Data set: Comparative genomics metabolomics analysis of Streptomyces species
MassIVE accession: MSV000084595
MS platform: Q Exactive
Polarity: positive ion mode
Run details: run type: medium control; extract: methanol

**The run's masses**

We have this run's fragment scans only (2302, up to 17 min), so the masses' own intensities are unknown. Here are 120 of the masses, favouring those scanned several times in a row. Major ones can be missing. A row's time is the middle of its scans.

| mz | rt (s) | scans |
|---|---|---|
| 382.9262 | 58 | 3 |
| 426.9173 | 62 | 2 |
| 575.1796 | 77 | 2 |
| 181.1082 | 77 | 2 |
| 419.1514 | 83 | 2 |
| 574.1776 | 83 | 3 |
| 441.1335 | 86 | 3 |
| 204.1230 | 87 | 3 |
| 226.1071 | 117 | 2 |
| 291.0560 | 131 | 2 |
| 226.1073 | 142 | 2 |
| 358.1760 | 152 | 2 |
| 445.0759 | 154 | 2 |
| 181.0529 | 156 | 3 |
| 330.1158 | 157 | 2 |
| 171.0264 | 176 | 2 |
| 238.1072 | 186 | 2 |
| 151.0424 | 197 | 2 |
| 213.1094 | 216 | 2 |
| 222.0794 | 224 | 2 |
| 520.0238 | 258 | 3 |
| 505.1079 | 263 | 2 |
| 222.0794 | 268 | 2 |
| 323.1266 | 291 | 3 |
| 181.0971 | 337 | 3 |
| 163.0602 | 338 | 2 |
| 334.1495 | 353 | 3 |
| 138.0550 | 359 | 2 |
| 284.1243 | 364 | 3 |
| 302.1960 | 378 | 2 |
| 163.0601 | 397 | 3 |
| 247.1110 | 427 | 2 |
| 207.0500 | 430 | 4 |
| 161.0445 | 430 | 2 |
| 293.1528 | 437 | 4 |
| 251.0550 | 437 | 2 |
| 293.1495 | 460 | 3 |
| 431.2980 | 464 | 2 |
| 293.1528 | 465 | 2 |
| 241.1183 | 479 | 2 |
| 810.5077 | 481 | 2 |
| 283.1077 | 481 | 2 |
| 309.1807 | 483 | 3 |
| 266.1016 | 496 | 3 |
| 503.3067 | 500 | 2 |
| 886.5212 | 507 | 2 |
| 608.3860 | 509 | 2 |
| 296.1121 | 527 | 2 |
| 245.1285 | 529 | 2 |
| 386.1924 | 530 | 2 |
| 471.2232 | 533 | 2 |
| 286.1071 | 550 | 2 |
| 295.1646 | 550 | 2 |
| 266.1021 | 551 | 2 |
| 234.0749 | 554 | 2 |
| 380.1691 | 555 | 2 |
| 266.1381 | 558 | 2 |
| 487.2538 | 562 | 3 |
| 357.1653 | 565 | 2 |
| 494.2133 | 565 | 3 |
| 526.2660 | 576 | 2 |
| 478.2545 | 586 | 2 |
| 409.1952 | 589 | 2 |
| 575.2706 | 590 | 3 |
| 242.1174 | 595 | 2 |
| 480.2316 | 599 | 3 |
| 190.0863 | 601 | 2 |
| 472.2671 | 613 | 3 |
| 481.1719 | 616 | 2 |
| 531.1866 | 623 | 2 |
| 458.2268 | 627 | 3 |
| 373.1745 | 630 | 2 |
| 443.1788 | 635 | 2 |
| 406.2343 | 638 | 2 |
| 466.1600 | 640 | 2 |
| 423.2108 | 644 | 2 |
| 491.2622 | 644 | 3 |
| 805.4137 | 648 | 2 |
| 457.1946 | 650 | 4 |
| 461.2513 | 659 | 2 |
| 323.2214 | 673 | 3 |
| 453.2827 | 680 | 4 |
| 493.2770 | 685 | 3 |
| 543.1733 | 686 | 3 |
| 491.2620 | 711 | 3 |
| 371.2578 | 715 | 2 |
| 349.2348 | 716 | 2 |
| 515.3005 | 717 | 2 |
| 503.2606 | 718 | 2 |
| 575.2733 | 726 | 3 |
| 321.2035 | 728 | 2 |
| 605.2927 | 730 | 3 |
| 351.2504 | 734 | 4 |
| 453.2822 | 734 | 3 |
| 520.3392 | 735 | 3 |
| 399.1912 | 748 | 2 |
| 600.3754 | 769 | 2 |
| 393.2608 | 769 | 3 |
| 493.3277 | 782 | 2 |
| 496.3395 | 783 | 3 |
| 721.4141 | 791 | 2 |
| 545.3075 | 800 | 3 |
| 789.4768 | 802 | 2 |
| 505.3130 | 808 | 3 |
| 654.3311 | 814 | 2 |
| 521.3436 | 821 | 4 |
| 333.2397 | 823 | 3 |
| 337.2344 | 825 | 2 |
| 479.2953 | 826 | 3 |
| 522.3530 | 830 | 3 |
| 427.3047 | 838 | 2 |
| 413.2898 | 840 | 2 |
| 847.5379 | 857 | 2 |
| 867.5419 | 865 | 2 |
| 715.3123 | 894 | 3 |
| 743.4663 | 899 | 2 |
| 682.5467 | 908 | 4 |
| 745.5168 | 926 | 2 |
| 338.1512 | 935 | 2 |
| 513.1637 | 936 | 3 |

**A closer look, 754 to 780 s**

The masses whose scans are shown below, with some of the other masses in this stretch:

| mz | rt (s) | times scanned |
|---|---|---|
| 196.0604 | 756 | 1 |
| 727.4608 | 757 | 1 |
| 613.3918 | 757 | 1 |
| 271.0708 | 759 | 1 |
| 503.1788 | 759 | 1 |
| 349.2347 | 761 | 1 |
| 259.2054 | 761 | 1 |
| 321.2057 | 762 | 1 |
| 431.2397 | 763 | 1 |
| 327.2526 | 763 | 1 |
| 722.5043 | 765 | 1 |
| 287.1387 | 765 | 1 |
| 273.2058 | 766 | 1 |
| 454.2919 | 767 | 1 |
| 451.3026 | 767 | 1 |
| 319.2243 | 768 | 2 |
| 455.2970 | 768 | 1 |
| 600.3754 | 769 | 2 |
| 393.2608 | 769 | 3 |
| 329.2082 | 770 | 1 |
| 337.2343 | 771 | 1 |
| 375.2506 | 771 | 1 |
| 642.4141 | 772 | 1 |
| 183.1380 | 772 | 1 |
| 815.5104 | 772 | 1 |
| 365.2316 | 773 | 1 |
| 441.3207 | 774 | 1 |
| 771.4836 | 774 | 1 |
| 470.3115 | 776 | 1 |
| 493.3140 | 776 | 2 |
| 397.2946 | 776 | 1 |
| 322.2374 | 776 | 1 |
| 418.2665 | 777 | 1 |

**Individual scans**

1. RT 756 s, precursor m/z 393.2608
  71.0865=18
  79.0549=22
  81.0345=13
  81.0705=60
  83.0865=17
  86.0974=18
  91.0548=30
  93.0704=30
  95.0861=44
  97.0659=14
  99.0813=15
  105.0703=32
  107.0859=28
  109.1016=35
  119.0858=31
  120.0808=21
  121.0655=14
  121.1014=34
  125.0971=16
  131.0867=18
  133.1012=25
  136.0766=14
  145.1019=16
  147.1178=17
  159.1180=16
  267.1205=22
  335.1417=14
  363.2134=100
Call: Low-mass fragments fit 145.1019 C11H13+, 133.1012 C10H13+, 121.1014 C9H13+, 121.0655 C8H9O+, 120.0808 C8H10N+, 119.0858 C9H11+, 109.1016 C8H13+, 107.0859 C8H11+, 105.0703 C8H9+, 95.0861 C7H11+, 93.0704 C7H9+, 91.0548 C7H7+, 81.0705 C6H9+. Commonly read as 120.0808 (phenylalanine immonium), 91.0548 (benzyl or tropylium), though other structures fit. No formula scored well. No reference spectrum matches.

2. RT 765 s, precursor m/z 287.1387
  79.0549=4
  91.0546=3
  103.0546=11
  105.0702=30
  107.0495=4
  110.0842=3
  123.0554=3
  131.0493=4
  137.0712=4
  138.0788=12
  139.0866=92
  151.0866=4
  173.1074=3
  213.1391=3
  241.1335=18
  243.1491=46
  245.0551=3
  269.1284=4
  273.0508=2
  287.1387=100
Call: Likely formula C16H18N2O3 ([M+H]+, ion C16H19N2O3+).
Peak formulas, by exact mass:
  103.0546: C8H7+
  105.0702: C8H9+
  107.0495: C7H7O+
  131.0493: C9H7O+
  137.0712: C7H9N2O+
  138.0788: C7H10N2O+•
  139.0866: C7H11N2O+
  151.0866: C8H11N2O+
  241.1335: C15H17N2O+ (CH2O2 lost)
  243.1491: C15H19N2O+ (CO2 lost)
  269.1284: C16H17N2O2+ (H2O lost)
  287.1387: C16H19N2O3+ (precursor)

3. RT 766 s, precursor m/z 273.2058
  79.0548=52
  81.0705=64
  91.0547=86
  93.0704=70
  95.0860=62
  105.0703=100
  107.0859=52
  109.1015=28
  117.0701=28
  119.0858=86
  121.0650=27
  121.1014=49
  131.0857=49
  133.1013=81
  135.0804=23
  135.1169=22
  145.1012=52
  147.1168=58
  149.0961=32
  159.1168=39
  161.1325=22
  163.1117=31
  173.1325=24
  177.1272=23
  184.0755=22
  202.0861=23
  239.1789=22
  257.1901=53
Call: Likely formula C15H28O4 ([M+H]+, ion C15H29O4+).
Peak formulas, by exact mass:
  79.0548: C6H7+
  81.0705: C6H9+
  91.0547: C7H7+
  93.0704: C7H9+
  95.0860: C7H11+
  105.0703: C8H9+
  107.0859: C8H11+
  109.1015: C8H13+
  117.0701: C9H9+
  119.0858: C9H11+
  121.0650: C8H9O+
  121.1014: C9H13+
  131.0857: C10H11+
  133.1013: C10H13+
  135.0804: C9H11O+
  135.1169: C10H15+
  145.1012: C11H13+
  147.1168: C11H15+
  149.0961: C10H13O+
  159.1168: C12H15+
  161.1325: C12H17+
  173.1325: C13H17+
  177.1272: C12H17O+

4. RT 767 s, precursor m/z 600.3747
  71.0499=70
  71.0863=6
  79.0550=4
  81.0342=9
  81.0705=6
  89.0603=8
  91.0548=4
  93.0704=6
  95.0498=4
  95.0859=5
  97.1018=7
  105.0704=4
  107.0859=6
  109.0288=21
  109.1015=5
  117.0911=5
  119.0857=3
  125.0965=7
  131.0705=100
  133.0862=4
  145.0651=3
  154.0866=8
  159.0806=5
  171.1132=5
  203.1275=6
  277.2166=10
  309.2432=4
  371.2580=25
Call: Low-mass fragments fit 171.1132 C8H15N2O2+, 154.0866 C8H12NO2+, 131.0705 C6H11O3+, 125.0965 C8H13O+, 109.0288 C6H5O2+, 107.0859 C8H11+, 97.1018 C7H13+, 93.0704 C7H9+, 89.0603 C4H9O2+, 81.0705 C6H9+. No formula scored well. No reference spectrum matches.

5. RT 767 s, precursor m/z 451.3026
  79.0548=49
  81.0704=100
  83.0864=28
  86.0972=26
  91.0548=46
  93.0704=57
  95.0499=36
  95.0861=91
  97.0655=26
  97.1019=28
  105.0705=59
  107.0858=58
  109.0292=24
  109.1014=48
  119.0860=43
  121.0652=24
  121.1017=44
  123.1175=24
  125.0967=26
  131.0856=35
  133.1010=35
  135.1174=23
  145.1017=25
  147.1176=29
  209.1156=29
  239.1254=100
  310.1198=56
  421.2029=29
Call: Low-mass fragments fit 147.1176 C11H15+, 145.1017 C11H13+, 135.1174 C10H15+, 133.1010 C10H13+, 131.0856 C10H11+, 125.0967 C8H13O+, 123.1175 C9H15+, 121.1017 C9H13+, 121.0652 C8H9O+, 119.0860 C9H11+, 109.1014 C8H13+, 107.0858 C8H11+, 105.0705 C8H9+, 95.0861 C7H11+, 93.0704 C7H9+, 91.0548 C7H7+, 81.0704 C6H9+, 79.0548 C6H7+. Commonly read as 91.0548 (benzyl or tropylium), though other structures fit. No formula scored well. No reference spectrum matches.

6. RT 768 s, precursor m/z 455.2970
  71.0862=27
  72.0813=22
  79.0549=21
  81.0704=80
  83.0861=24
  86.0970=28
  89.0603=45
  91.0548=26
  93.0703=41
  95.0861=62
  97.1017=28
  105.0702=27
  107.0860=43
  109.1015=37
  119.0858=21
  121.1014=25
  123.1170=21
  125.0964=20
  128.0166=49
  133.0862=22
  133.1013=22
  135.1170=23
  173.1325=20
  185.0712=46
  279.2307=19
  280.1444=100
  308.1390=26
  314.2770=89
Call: Low-mass fragments fit 173.1325 C13H17+, 135.1170 C10H15+, 133.1013 C10H13+, 133.0862 C6H13O3+, 125.0964 C8H13O+, 123.1170 C9H15+, 121.1014 C9H13+, 119.0858 C9H11+, 109.1015 C8H13+, 107.0860 C8H11+, 105.0702 C8H9+, 97.1017 C7H13+, 95.0861 C7H11+, 93.0703 C7H9+, 91.0548 C7H7+, 89.0603 C4H9O2+, 86.0970 C5H12N+, 83.0861 C6H11+, 81.0704 C6H9+, 72.0813 C4H10N+. Commonly read as 133.0862 (polyethylene glycol unit), 91.0548 (benzyl or tropylium), 89.0603 (polyethylene glycol unit), though other structures fit. No formula scored well. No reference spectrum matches.

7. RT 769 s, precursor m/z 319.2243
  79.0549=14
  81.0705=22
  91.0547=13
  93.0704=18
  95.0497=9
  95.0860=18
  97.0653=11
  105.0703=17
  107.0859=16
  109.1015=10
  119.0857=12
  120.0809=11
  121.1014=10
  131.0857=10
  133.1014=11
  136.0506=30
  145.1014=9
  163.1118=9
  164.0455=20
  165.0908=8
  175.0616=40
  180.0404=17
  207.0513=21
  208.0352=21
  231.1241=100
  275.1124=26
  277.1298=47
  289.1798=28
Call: Low-mass fragments fit 121.1014 C9H13+, 119.0857 C9H11+, 109.1015 C8H13+, 107.0859 C8H11+, 105.0703 C8H9+, 97.0653 C6H9O+, 95.0860 C7H11+, 95.0497 C6H7O+, 93.0704 C7H9+, 91.0547 C7H7+, 81.0705 C6H9+, 79.0549 C6H7+. No formula scored well. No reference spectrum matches.

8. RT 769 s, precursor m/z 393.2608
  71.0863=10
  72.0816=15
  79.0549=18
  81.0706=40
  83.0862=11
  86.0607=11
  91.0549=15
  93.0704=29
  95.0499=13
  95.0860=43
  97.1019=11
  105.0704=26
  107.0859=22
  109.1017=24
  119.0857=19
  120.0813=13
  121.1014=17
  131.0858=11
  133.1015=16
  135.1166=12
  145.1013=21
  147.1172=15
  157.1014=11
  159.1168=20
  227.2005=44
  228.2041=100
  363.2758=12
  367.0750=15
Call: Low-mass fragments fit 159.1168 C12H15+, 157.1014 C12H13+, 147.1172 C11H15+, 145.1013 C11H13+, 133.1015 C10H13+, 131.0858 C10H11+, 121.1014 C9H13+, 120.0813 C8H10N+, 119.0857 C9H11+, 109.1017 C8H13+, 107.0859 C8H11+, 105.0704 C8H9+, 95.0860 C7H11+, 93.0704 C7H9+, 86.0607 C4H8NO+, 83.0862 C6H11+. No formula scored well. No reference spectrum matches.

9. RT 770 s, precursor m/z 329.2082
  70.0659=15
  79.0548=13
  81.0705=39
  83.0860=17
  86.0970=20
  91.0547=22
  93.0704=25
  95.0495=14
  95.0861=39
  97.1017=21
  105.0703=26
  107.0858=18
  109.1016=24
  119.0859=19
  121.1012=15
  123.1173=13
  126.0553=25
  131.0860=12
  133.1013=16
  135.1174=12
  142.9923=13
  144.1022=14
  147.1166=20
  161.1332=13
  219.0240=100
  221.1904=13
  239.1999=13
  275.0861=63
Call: Low-mass fragments fit 161.1332 C12H17+, 144.1022 C7H14NO2+, 135.1174 C10H15+, 133.1013 C10H13+, 131.0860 C10H11+, 126.0553 C6H8NO2+, 123.1173 C9H15+, 121.1012 C9H13+, 119.0859 C9H11+, 109.1016 C8H13+, 107.0858 C8H11+, 105.0703 C8H9+, 97.1017 C7H13+, 95.0861 C7H11+, 95.0495 C6H7O+, 93.0704 C7H9+, 91.0547 C7H7+, 86.0970 C5H12N+, 83.0860 C6H11+, 81.0705 C6H9+, 79.0548 C6H7+. Commonly read as 91.0547 (benzyl or tropylium), 86.0970 (leucine or isoleucine immonium), though other structures fit. No formula scored well. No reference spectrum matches.

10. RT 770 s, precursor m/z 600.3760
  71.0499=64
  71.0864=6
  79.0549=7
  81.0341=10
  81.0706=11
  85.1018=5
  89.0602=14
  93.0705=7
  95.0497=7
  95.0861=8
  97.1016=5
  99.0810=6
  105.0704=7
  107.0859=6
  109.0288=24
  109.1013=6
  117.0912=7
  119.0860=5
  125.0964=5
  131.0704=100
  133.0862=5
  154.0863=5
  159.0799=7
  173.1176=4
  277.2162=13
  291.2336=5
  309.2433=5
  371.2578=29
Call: Low-mass fragments fit 133.0862 C6H13O3+, 131.0704 C6H11O3+, 125.0964 C8H13O+, 117.0912 C6H13O2+, 109.1013 C8H13+, 109.0288 C6H5O2+, 107.0859 C8H11+, 105.0704 C8H9+, 99.0810 C6H11O+, 95.0861 C7H11+, 95.0497 C6H7O+, 93.0705 C7H9+, 89.0602 C4H9O2+, 85.1018 C6H13+, 81.0341 C5H5O+, 79.0549 C6H7+. No formula scored well. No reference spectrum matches.

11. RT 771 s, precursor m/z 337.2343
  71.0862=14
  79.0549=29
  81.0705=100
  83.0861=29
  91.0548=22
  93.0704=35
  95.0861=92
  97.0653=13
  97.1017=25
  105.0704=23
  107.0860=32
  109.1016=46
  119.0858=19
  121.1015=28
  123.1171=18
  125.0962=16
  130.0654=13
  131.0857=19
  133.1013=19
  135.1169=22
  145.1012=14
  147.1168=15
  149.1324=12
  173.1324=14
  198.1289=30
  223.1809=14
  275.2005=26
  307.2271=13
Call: Low-mass fragments fit 135.1169 C10H15+, 133.1013 C10H13+, 131.0857 C10H11+, 130.0654 C9H8N+, 125.0962 C8H13O+, 123.1171 C9H15+, 121.1015 C9H13+, 119.0858 C9H11+, 109.1016 C8H13+, 107.0860 C8H11+, 105.0704 C8H9+, 97.1017 C7H13+, 97.0653 C6H9O+, 95.0861 C7H11+, 93.0704 C7H9+, 91.0548 C7H7+, 83.0861 C6H11+, 81.0705 C6H9+. Commonly read as 91.0548 (benzyl or tropylium), though other structures fit. No formula scored well. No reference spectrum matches.

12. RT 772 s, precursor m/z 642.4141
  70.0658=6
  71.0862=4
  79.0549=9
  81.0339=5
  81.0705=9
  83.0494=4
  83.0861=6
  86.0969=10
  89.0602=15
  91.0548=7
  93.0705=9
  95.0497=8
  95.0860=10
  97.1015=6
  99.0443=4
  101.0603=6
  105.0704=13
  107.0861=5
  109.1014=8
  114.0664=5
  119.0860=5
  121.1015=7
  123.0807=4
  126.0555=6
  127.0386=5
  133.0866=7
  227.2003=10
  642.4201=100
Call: Low-mass fragments fit 133.0866 C6H13O3+, 126.0555 C6H8NO2+, 123.0807 C8H11O+, 121.1015 C9H13+, 119.0860 C9H11+, 114.0664 C4H8N3O+, 109.1014 C8H13+, 107.0861 C8H11+, 105.0704 C8H9+, 101.0603 C5H9O2+, 99.0443 C5H7O2+, 97.1015 C7H13+, 95.0860 C7H11+, 95.0497 C6H7O+, 93.0705 C7H9+, 91.0548 C7H7+, 89.0602 C4H9O2+, 86.0969 C5H12N+, 83.0861 C6H11+, 83.0494 C5H7O+, 81.0705 C6H9+, 81.0339 C5H5O+. Commonly read as 133.0866 (polyethylene glycol unit), 91.0548 (benzyl or tropylium), 89.0602 (polyethylene glycol unit), though other structures fit. No formula scored well. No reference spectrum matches.

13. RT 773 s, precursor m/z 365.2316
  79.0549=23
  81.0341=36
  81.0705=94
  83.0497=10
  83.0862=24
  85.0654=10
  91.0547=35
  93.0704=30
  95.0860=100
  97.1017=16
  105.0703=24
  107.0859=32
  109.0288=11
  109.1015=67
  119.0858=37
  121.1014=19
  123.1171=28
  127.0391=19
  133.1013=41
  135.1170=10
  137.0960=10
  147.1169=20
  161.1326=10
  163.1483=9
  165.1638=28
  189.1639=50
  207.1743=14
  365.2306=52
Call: Ion formula probably C21H33O5+.
Peak formulas, by exact mass:
  79.0549: C6H7+
  81.0341: C5H5O+
  81.0705: C6H9+
  83.0497: C5H7O+
  83.0862: C6H11+
  85.0654: C5H9O+
  91.0547: C7H7+
  93.0704: C7H9+
  95.0860: C7H11+
  97.1017: C7H13+
  105.0703: C8H9+
  107.0859: C8H11+
  109.0288: C6H5O2+
  109.1015: C8H13+
  119.0858: C9H11+
  121.1014: C9H13+
  123.1171: C9H15+
  127.0391: C6H7O3+
  133.1013: C10H13+
  135.1170: C10H15+
  137.0960: C9H13O+
  147.1169: C11H15+
  161.1326: C12H17+
  163.1483: C12H19+
  165.1638: C12H21+
  189.1639: C14H21+
  207.1743: C14H23O+
  365.2306: C21H33O5+ (precursor)

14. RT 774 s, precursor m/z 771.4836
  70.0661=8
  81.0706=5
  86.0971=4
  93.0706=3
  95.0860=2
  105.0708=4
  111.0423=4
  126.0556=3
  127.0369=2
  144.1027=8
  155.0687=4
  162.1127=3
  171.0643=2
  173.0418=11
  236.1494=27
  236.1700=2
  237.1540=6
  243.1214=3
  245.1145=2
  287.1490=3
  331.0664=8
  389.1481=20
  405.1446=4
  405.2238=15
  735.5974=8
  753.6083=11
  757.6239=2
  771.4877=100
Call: Low-mass fragments fit 162.1127 C7H16NO3+, 126.0556 C6H8NO2+, 95.0860 C7H11+. No formula scored well. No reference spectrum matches.

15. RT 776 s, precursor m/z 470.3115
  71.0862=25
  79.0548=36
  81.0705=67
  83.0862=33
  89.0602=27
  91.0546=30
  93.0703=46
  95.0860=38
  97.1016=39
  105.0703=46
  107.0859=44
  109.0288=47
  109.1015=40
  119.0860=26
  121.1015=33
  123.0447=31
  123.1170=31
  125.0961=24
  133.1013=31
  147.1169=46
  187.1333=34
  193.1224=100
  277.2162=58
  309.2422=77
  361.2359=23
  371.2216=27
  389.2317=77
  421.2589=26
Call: Ion formula probably C25H44NO7+.
Peak formulas, by exact mass:
  71.0862: C5H11+
  79.0548: C6H7+
  81.0705: C6H9+
  83.0862: C6H11+
  91.0546: C7H7+
  93.0703: C7H9+
  95.0860: C7H11+
  97.1016: C7H13+
  105.0703: C8H9+
  107.0859: C8H11+
  109.0288: C6H5O2+
  109.1015: C8H13+
  119.0860: C9H11+
  121.1015: C9H13+
  123.0447: C7H7O2+
  123.1170: C9H15+
  125.0961: C8H13O+
  133.1013: C10H13+
  147.1169: C11H15+
  187.1333: C10H19O3+
  193.1224: C12H17O2+
  277.2162: C18H29O2+
  309.2422: C19H33O3+
  371.2216: C23H31O4+
  421.2589: C24H37O6+

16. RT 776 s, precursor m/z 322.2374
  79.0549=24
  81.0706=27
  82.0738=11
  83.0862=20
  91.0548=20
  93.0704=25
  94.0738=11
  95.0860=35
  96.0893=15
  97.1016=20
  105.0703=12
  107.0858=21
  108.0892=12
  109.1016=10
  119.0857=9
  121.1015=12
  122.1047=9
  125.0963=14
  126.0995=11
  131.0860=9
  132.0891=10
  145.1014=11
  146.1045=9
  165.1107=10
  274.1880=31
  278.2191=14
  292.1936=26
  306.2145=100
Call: Composition C19H32NO3+; not identified further.

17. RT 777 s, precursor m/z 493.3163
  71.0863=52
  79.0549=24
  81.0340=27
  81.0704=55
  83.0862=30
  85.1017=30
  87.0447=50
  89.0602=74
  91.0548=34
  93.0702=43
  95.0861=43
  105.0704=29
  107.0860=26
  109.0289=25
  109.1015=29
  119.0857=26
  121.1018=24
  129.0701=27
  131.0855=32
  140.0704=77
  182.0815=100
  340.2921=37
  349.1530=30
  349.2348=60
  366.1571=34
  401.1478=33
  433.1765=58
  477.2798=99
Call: Low-mass fragments fit 140.0704 C7H10NO2+, 131.0855 C10H11+, 129.0701 C10H9+, 121.1018 C9H13+, 119.0857 C9H11+, 109.1015 C8H13+, 109.0289 C6H5O2+, 107.0860 C8H11+, 105.0704 C8H9+, 95.0861 C7H11+, 93.0702 C7H9+, 91.0548 C7H7+, 89.0602 C4H9O2+, 87.0447 C4H7O2+, 85.1017 C6H13+, 83.0862 C6H11+, 81.0704 C6H9+, 81.0340 C5H5O+. Commonly read as 91.0548 (benzyl or tropylium), 89.0602 (polyethylene glycol unit), though other structures fit. No formula scored well. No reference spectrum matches.

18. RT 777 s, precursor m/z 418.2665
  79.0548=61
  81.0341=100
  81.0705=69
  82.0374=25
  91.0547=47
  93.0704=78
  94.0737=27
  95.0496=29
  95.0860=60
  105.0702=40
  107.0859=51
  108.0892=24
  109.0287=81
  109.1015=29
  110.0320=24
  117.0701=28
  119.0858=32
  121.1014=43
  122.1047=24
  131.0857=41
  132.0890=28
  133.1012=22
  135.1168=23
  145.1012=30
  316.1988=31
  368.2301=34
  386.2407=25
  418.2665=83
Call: Precursor loses CH4O to 386.2407. Low-mass fragments fit 145.1012 C11H13+, 135.1168 C10H15+, 133.1012 C10H13+, 131.0857 C10H11+, 121.1014 C9H13+, 119.0858 C9H11+, 117.0701 C9H9+, 109.1015 C8H13+, 109.0287 C6H5O2+, 107.0859 C8H11+, 105.0702 C8H9+, 95.0860 C7H11+, 95.0496 C6H7O+, 93.0704 C7H9+, 91.0547 C7H7+, 81.0705 C6H9+, 81.0341 C5H5O+, 79.0548 C6H7+. Commonly read as 91.0547 (benzyl or tropylium), though other structures fit. No formula scored well. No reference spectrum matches.

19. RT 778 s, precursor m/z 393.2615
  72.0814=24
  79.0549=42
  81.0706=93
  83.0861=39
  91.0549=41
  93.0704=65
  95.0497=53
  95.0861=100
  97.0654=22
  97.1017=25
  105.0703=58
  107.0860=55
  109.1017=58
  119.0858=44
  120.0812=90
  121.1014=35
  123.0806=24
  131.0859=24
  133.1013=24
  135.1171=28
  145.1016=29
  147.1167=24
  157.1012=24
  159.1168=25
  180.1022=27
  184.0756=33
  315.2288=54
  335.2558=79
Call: Low-mass fragments fit 159.1168 C12H15+, 157.1012 C12H13+, 147.1167 C11H15+, 145.1016 C11H13+, 135.1171 C10H15+, 133.1013 C10H13+, 131.0859 C10H11+, 123.0806 C8H11O+, 121.1014 C9H13+, 120.0812 C8H10N+, 119.0858 C9H11+, 109.1017 C8H13+, 107.0860 C8H11+, 105.0703 C8H9+, 97.1017 C7H13+, 97.0654 C6H9O+, 95.0861 C7H11+, 95.0497 C6H7O+, 93.0704 C7H9+, 91.0549 C7H7+, 83.0861 C6H11+, 72.0814 C4H10N+. Commonly read as 120.0812 (phenylalanine immonium), 91.0549 (benzyl or tropylium), though other structures fit. No formula scored well. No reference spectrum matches.

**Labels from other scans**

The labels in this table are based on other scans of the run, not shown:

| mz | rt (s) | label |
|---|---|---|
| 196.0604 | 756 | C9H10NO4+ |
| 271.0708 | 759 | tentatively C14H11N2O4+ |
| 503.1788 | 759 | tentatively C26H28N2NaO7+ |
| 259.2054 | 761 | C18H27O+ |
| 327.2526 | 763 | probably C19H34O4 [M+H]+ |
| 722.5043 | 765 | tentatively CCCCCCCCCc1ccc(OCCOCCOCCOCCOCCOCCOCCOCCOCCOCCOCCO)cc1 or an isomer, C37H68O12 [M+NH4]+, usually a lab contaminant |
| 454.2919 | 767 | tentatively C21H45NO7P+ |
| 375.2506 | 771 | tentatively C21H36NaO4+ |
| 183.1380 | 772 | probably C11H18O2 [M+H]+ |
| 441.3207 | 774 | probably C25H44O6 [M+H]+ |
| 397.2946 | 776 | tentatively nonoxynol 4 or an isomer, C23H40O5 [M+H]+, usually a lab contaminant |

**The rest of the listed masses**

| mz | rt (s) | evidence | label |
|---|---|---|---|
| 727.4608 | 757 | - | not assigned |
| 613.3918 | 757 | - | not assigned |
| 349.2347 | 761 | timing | probably [M+Na]+ of the molecule that gives 327.2526 (C19H34O4) |
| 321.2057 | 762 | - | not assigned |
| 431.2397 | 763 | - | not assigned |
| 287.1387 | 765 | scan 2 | probably C16H18N2O3 [M+H]+ |
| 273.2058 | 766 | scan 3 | probably C15H28O4 [M+H]+ |
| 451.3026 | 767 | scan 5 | not assigned |
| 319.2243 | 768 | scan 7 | not assigned |
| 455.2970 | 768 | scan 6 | not assigned |
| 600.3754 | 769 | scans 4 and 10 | not assigned |
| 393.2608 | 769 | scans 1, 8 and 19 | not assigned |
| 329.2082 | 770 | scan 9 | not assigned |
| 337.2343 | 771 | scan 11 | not assigned |
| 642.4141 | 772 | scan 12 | not assigned |
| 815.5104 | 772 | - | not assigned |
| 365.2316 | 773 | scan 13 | tentatively C21H33O5+ |
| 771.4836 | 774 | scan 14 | not assigned |
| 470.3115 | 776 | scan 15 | tentatively C25H44NO7+ |
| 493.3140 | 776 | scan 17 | not assigned |
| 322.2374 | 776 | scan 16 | probably C19H32NO3+ |
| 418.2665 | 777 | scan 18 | not assigned |

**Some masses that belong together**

- At 763 s, 2 masses probably come from one molecule, C19H34O4: 327.2526 [M+H]+ and 349.2347 [M+Na]+.